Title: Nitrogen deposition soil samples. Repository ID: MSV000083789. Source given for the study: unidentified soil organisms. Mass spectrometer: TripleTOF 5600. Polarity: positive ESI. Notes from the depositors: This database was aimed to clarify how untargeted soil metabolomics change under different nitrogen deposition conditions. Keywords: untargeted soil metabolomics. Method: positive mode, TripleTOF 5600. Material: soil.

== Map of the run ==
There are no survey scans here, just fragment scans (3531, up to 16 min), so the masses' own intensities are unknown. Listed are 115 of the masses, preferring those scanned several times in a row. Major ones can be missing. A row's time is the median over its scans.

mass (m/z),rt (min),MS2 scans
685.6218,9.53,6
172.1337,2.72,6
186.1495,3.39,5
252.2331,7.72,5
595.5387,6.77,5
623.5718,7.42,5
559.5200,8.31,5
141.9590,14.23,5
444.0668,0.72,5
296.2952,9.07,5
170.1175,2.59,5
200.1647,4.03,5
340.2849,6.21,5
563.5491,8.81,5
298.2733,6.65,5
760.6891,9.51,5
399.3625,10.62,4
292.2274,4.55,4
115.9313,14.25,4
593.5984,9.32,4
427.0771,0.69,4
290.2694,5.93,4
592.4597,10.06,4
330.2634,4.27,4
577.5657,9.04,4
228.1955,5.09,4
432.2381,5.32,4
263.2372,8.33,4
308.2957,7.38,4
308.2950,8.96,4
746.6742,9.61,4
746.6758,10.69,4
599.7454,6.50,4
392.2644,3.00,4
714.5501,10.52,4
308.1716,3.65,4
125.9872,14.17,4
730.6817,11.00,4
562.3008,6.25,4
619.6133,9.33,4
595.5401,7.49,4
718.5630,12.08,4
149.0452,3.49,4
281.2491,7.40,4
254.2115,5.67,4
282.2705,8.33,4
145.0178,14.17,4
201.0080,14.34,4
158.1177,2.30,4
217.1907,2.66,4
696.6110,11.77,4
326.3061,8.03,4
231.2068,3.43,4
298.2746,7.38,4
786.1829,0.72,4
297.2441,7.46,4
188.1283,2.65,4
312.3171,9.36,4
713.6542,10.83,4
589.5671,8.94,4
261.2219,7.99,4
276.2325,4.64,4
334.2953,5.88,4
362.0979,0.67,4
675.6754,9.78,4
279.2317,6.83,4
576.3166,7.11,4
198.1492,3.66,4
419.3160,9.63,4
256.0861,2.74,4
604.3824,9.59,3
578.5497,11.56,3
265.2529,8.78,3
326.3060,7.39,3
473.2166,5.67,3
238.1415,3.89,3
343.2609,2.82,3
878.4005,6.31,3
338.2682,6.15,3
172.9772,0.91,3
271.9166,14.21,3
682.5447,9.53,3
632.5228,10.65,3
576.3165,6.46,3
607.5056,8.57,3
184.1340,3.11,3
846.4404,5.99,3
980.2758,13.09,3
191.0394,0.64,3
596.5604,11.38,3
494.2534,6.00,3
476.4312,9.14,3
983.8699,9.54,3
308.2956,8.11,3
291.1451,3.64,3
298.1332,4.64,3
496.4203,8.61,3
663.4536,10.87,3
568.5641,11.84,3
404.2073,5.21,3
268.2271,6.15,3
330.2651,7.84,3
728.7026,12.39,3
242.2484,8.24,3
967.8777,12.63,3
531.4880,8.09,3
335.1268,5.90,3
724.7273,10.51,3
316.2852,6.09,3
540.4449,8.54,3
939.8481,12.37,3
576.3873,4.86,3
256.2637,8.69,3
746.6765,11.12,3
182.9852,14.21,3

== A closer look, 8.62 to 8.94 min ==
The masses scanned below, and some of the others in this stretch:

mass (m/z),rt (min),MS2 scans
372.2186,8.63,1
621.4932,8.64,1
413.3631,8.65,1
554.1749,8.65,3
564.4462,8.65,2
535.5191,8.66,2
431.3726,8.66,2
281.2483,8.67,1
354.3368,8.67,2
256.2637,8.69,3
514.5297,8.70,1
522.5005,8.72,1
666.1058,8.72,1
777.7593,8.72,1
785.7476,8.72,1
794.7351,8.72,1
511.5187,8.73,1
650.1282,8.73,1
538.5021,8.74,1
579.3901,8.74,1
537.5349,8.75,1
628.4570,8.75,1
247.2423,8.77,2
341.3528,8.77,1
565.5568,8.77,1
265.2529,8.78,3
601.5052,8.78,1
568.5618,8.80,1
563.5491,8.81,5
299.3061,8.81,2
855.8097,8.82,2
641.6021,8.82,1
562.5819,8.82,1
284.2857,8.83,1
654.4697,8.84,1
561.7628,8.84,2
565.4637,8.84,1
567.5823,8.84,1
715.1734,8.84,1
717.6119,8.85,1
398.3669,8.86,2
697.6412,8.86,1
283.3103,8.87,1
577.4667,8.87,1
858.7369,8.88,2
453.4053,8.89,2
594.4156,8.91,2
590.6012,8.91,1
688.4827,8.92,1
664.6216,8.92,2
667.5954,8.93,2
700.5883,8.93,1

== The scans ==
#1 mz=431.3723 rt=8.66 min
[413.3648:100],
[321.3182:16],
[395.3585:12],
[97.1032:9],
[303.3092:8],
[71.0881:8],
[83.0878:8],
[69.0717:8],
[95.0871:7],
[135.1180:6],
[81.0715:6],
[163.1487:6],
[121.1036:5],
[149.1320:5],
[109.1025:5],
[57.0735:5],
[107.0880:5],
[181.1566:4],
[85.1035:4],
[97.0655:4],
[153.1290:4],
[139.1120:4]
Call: Ion formula probably C25H51O5+. This ion alone may not settle the call. Confidence 0.75.
Fragment ions: 109.1025 C8H13+ | 135.1180 C10H15+ | 149.1320 C11H17+ | 163.1487 C12H19+ | 321.3182 C22H41O+ | 413.3648 C25H49O4+

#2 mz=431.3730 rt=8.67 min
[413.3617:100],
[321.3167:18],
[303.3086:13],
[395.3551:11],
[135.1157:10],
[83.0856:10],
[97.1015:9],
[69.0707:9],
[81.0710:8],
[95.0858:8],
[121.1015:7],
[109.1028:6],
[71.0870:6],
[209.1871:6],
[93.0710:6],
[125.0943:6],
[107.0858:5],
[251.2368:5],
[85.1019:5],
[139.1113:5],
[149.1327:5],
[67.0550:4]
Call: C25H51O5+; most likely C25H50O5 as [M+H]+. No structure assigned. Confidence 1.00.
Fragment ions: 67.0550 C5H7+ | 69.0707 C5H9+ | 81.0710 C6H9+ | 83.0856 C6H11+ | 85.1019 C6H13+ | 93.0710 C7H9+ | 95.0858 C7H11+ | 97.1015 C7H13+ | 107.0858 C8H11+ | 121.1015 C9H13+ | 139.1113 C9H15O+ | 149.1327 C11H17+ | 321.3167 C22H41O+ | 395.3551 C25H47O3+ | 413.3617 C25H49O4+

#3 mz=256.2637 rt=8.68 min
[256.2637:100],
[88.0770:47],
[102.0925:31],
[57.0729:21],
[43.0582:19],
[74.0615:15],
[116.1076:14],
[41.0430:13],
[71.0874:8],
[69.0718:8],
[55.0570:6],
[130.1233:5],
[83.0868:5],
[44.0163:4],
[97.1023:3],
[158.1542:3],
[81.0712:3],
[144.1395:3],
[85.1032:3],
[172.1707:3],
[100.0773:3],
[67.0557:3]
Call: Likely Palmitamide, CCCCCCCCCCCCCCCC(N)=O or a close isomer (C16H33NO, [M+H]+). Confidence 0.85.
Fragment ions: 74.0615 C3H8NO+ | 81.0712 C6H9+ | 83.0868 C6H11+ | 88.0770 C4H10NO+ | 97.1023 C7H13+ | 102.0925 C5H12NO+ | 116.1076 C6H14NO+ | 130.1233 C7H16NO+ | 144.1395 C8H18NO+ | 158.1542 C9H20NO+ | 172.1707 C10H22NO+ | 256.2637 C16H34NO+ precursor

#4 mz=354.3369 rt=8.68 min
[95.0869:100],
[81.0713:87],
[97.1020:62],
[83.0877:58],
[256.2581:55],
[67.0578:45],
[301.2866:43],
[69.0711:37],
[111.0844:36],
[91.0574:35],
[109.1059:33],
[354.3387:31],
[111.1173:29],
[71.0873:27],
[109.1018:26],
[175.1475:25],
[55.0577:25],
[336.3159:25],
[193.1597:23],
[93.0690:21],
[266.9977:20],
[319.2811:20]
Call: A weak lead: FA 22:2, C22H40O2, [M+NH4]+.

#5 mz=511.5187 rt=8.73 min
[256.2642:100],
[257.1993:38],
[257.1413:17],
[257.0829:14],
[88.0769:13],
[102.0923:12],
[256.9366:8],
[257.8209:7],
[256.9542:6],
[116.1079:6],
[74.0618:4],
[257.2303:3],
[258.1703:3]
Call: Appears at about the same time as scan 3, and together they fit one molecule, C16H33NO, as [M+H]+ there and [2M+H]+ here. That would make the ion C32H67N2O2+.
Fragment ions: 88.0769 C4H10NO+ | 102.0923 C5H12NO+ | 116.1079 C6H14NO+ | 256.2642 C16H34NO+

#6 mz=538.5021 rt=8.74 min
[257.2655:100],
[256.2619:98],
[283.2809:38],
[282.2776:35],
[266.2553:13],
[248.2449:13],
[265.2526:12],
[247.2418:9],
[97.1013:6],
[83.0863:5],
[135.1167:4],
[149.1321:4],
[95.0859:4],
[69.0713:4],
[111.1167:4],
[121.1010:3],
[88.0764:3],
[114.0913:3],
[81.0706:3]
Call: Low-mass fragments fit 97.1013 C7H13+, 83.0863 C6H11+.

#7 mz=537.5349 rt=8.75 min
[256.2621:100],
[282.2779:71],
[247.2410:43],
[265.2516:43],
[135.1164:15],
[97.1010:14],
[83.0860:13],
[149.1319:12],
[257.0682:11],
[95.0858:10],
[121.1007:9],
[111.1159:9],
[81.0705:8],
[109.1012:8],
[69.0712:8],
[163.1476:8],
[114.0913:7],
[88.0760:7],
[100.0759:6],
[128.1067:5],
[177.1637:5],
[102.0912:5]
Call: The ion is C34H69N2O2+. Confidence 0.96. Class: Fatty Acyls.
Fragment ions: 69.0712 C5H9+ | 81.0705 C6H9+ | 83.0860 C6H11+ | 88.0760 C4H10NO+ | 95.0858 C7H11+ | 97.1010 C7H13+ | 100.0759 C5H10NO+ | 102.0912 C5H12NO+ | 109.1012 C8H13+ | 111.1159 C8H15+ | 114.0913 C6H12NO+ | 121.1007 C9H13+ | 128.1067 C7H14NO+ | 135.1164 C10H15+ | 149.1319 C11H17+ | 163.1476 C12H19+ | 177.1637 C13H21+ | 247.2410 C18H31+ | 265.2516 C18H33O+ | 282.2779 C18H36NO+

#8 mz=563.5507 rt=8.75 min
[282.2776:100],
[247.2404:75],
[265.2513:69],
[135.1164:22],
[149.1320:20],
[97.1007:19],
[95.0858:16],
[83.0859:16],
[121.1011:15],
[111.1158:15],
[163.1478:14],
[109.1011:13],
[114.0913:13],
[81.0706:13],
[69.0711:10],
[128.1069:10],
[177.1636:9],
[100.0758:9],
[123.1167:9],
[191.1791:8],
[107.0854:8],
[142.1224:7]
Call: The ion is C36H71N2O2+. Confidence 1.00. Class: Fatty Acyls.
Fragment ions: 69.0711 C5H9+ | 81.0706 C6H9+ | 83.0859 C6H11+ | 95.0858 C7H11+ | 97.1007 C7H13+ | 100.0758 C5H10NO+ | 107.0854 C8H11+ | 109.1011 C8H13+ | 114.0913 C6H12NO+ | 121.1011 C9H13+ | 123.1167 C9H15+ | 128.1069 C7H14NO+ | 135.1164 C10H15+ | 142.1224 C8H16NO+ | 149.1320 C11H17+ | 163.1478 C12H19+ | 177.1636 C13H21+ | 191.1791 C14H23+ | 247.2404 C13H31N2O2+ | 265.2513 C18H33O+ | 282.2776 C18H36NO+

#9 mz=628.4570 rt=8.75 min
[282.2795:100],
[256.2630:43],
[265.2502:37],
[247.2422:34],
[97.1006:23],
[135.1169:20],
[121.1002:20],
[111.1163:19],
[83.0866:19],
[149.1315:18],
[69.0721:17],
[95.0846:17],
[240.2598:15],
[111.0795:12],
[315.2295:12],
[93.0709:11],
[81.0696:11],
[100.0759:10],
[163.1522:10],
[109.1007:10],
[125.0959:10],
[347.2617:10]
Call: Low-mass fragments fit 135.1169 C10H15+, 111.1163 C8H15+, 97.1006 C7H13+, 93.0709 C7H9+, 83.0866 C6H11+.

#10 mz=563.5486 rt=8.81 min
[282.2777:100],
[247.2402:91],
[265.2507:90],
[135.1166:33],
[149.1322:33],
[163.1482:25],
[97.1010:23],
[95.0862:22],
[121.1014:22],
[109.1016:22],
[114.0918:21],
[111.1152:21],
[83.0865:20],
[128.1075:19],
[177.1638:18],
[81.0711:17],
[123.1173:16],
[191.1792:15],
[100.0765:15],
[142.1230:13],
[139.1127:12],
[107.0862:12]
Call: The ion is C36H71N2O2+. Confidence 1.00.
Fragment ions: 81.0711 C6H9+ | 83.0865 C6H11+ | 95.0862 C7H11+ | 97.1010 C7H13+ | 100.0765 C5H10NO+ | 107.0862 C8H11+ | 109.1016 C8H13+ | 114.0918 C6H12NO+ | 121.1014 C9H13+ | 123.1173 C9H15+ | 128.1075 C7H14NO+ | 135.1166 C10H15+ | 139.1127 C9H15O+ | 142.1230 C8H16NO+ | 149.1322 C11H17+ | 163.1482 C12H19+ | 177.1638 C13H21+ | 191.1792 C14H23+ | 247.2402 C13H31N2O2+ | 282.2777 C18H36NO+

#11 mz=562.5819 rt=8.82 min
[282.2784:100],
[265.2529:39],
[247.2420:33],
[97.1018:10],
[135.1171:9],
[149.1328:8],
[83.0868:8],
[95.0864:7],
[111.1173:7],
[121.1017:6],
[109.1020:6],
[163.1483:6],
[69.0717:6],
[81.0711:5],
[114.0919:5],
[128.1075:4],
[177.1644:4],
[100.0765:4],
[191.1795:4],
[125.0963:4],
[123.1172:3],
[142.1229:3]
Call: Low-mass fragments fit 163.1483 C12H19+, 149.1328 C11H17+, 135.1171 C10H15+, 121.1017 C9H13+, 111.1173 C8H15+, 109.1020 C8H13+, 97.1018 C7H13+, 95.0864 C7H11+, 83.0868 C6H11+, 81.0711 C6H9+.

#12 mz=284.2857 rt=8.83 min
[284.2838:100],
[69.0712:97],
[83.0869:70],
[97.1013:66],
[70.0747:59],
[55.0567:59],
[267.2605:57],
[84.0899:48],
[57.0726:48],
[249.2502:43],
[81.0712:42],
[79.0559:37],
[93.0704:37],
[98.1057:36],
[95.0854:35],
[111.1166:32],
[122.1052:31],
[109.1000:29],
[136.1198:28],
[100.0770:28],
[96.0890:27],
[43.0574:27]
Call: Mass differences fit NH3 to 267.2605, H2O + NH3 to 249.2502. Low-mass fragments fit 83.0869 C6H11+, 81.0712 C6H9+, 69.0712 C5H9+.

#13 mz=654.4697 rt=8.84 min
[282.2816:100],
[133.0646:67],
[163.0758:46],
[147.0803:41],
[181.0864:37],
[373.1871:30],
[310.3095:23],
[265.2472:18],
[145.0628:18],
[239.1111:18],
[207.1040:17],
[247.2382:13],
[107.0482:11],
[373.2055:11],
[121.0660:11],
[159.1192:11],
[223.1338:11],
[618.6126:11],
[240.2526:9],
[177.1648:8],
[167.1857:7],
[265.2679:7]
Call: Low-mass fragments fit 121.0660 C8H9O+.

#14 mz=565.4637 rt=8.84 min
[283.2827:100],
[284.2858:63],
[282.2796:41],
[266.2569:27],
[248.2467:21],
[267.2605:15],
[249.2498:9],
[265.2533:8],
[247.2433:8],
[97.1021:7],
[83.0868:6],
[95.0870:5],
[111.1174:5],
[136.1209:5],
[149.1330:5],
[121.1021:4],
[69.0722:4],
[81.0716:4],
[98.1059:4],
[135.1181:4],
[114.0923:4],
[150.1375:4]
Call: Low-mass fragments fit 111.1174 C8H15+, 97.1021 C7H13+, 95.0870 C7H11+, 83.0868 C6H11+.

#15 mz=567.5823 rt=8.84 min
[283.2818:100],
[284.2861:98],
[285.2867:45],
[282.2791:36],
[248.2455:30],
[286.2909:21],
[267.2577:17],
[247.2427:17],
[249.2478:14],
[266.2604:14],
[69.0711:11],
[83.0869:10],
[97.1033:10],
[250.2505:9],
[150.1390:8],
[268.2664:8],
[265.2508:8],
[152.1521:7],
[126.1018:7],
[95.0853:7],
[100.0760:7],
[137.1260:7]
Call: Low-mass fragments fit 95.0853 C7H11+, 83.0869 C6H11+, 69.0711 C5H9+.

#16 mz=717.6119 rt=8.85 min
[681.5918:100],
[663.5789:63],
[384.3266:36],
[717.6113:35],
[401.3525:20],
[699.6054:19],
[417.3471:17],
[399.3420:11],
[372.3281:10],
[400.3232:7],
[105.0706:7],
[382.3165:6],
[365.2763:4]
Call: C44H81N2O5+; most likely C44H80N2O5 as [M+H]+. No structure assigned. Confidence 0.73.
Fragment ions: 105.0706 C8H9+ | 372.3281 C25H42NO+ | 384.3266 C26H42NO+ | 400.3232 C26H42NO2+ | 401.3525 C26H45N2O+ | 417.3471 C26H45N2O2+ | 663.5789 C44H75N2O2+ | 681.5918 C44H77N2O3+ | 699.6054 C44H79N2O4+ | 717.6113 C44H81N2O5+ precursor

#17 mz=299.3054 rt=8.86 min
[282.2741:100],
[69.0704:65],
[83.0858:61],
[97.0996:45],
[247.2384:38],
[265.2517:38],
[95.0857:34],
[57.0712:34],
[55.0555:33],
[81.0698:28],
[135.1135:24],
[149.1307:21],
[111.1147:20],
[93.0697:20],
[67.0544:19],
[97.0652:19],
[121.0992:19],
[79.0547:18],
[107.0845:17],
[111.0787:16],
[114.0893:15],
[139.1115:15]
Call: Ion formula probably C18H39N2O+.

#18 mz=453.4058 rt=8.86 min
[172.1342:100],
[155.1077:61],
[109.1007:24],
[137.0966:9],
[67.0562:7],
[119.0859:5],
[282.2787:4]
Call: Ranked ion formulas (unconfirmed): C27H53N2O3+ 0.90. Top candidate: [M+H]+ of C27H52N2O3. Assuming C27H53N2O3+: fragment formulas: 172.1342 C9H18NO2+, 155.1077 C9H15O2+, 137.0966 C9H13O+, 119.0859 C9H11+, 109.1007 C8H13+.

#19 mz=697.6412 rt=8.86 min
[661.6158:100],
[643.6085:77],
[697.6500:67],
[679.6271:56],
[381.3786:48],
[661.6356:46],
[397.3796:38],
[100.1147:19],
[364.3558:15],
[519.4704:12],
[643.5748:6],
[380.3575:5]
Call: Ion formula probably C42H85N2O5+. A better scan would help confirm this.

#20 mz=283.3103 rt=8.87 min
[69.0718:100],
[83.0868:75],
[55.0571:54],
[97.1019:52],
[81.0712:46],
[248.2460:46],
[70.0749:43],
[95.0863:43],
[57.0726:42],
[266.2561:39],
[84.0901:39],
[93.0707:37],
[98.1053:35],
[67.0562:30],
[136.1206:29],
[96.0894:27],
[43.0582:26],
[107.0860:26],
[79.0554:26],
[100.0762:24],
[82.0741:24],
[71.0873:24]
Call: Low-mass fragments fit 97.1019 C7H13+, 83.0868 C6H11+, 81.0712 C6H9+, 79.0554 C6H7+.

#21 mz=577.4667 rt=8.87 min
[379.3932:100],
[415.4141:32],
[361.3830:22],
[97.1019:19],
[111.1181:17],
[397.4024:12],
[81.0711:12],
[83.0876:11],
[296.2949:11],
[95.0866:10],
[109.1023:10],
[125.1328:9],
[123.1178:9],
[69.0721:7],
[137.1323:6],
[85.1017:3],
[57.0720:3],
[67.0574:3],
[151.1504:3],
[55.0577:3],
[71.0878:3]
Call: Level 3: C32H64O8 | [M+H]+ | C(CCCCCCCCCCCCCCC(O)CCOC1OC(CO)C(O)C(O)C1O)CCCCCCC(C)O or isomer The spectrum does not place double bonds or branches.
Fragment ions: 95.0866 C7H11+ | 97.1019 C7H13+ | 109.1023 C8H13+ | 111.1181 C8H15+ | 123.1178 C9H15+ | 125.1328 C9H17+ | 137.1323 C10H17+ | 379.3932 C26H51O+

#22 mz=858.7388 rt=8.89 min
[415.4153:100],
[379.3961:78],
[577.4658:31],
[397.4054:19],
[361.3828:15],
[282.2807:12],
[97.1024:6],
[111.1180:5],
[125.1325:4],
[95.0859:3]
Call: Low-mass fragments fit 111.1180 C8H15+, 97.1024 C7H13+.

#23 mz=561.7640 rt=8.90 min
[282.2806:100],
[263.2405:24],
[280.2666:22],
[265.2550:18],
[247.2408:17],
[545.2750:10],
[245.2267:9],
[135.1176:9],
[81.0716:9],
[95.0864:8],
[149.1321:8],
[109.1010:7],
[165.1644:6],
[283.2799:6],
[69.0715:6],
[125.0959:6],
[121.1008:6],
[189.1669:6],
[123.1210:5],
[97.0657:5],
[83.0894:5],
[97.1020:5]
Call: Low-mass fragments fit 165.1644 C12H21+, 135.1176 C10H15+, 109.1010 C8H13+, 97.0657 C6H9O+, 95.0864 C7H11+.

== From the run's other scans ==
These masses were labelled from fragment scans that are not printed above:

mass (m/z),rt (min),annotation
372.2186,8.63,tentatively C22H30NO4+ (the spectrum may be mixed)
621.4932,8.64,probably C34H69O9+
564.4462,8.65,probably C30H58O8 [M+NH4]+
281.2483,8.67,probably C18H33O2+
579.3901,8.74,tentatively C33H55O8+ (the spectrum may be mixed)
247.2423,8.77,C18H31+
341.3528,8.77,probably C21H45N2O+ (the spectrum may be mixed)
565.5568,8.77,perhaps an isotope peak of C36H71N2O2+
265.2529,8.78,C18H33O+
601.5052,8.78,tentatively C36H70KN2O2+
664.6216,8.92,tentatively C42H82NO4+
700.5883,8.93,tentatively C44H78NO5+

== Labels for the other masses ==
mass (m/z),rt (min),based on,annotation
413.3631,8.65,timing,probably [M+H-H2O]+ of the molecule that gives 431.3726 (C25H50O5)
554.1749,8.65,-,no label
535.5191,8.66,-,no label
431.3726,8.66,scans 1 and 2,probably C25H50O5 [M+H]+
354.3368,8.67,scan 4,"tentatively FA 22:2, C22H40O2 [M+NH4]+"
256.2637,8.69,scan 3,"likely Palmitamide or an isomer, C16H33NO [M+H]+, usually a lab contaminant"
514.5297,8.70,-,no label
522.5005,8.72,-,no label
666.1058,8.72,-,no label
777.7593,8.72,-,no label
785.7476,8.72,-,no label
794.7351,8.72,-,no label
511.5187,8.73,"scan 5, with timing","probably [2M+H]+ of the molecule that gives 256.2637 (likely Palmitamide or an isomer), usually a lab contaminant"
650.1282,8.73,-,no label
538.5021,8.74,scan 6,no label
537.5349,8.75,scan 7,C34H69N2O2+
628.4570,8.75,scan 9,no label
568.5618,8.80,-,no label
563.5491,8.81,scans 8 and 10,C36H71N2O2+
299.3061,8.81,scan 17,tentatively C18H39N2O+
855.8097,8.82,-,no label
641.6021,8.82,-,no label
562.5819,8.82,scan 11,no label
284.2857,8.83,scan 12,no label
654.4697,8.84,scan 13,no label
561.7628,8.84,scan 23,no label
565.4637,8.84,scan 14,no label
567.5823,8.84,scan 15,no label
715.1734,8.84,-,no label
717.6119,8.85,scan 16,probably C44H80N2O5 [M+H]+
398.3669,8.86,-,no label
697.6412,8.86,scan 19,tentatively C42H85N2O5+
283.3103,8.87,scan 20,no label
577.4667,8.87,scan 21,"tentatively CC(O)CCCCCCCCCCCCCCCCCCCCCC(O)CCOC1OC(CO)C(O)C(O)C1O or an isomer, C32H64O8 [M+H]+"
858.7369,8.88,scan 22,no label
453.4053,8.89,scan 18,no label
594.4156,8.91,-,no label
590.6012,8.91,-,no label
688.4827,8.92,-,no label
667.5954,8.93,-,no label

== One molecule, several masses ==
- At 8.66 min, 2 masses probably come from one molecule, C25H50O5: 431.3726 [M+H]+ and 413.3631 [M+H-H2O]+.
- At 8.69 min, 2 masses probably come from one molecule, likely Palmitamide or an isomer (C16H33NO), usually a lab contaminant: 256.2637 [M+H]+ and 511.5187 [2M+H]+.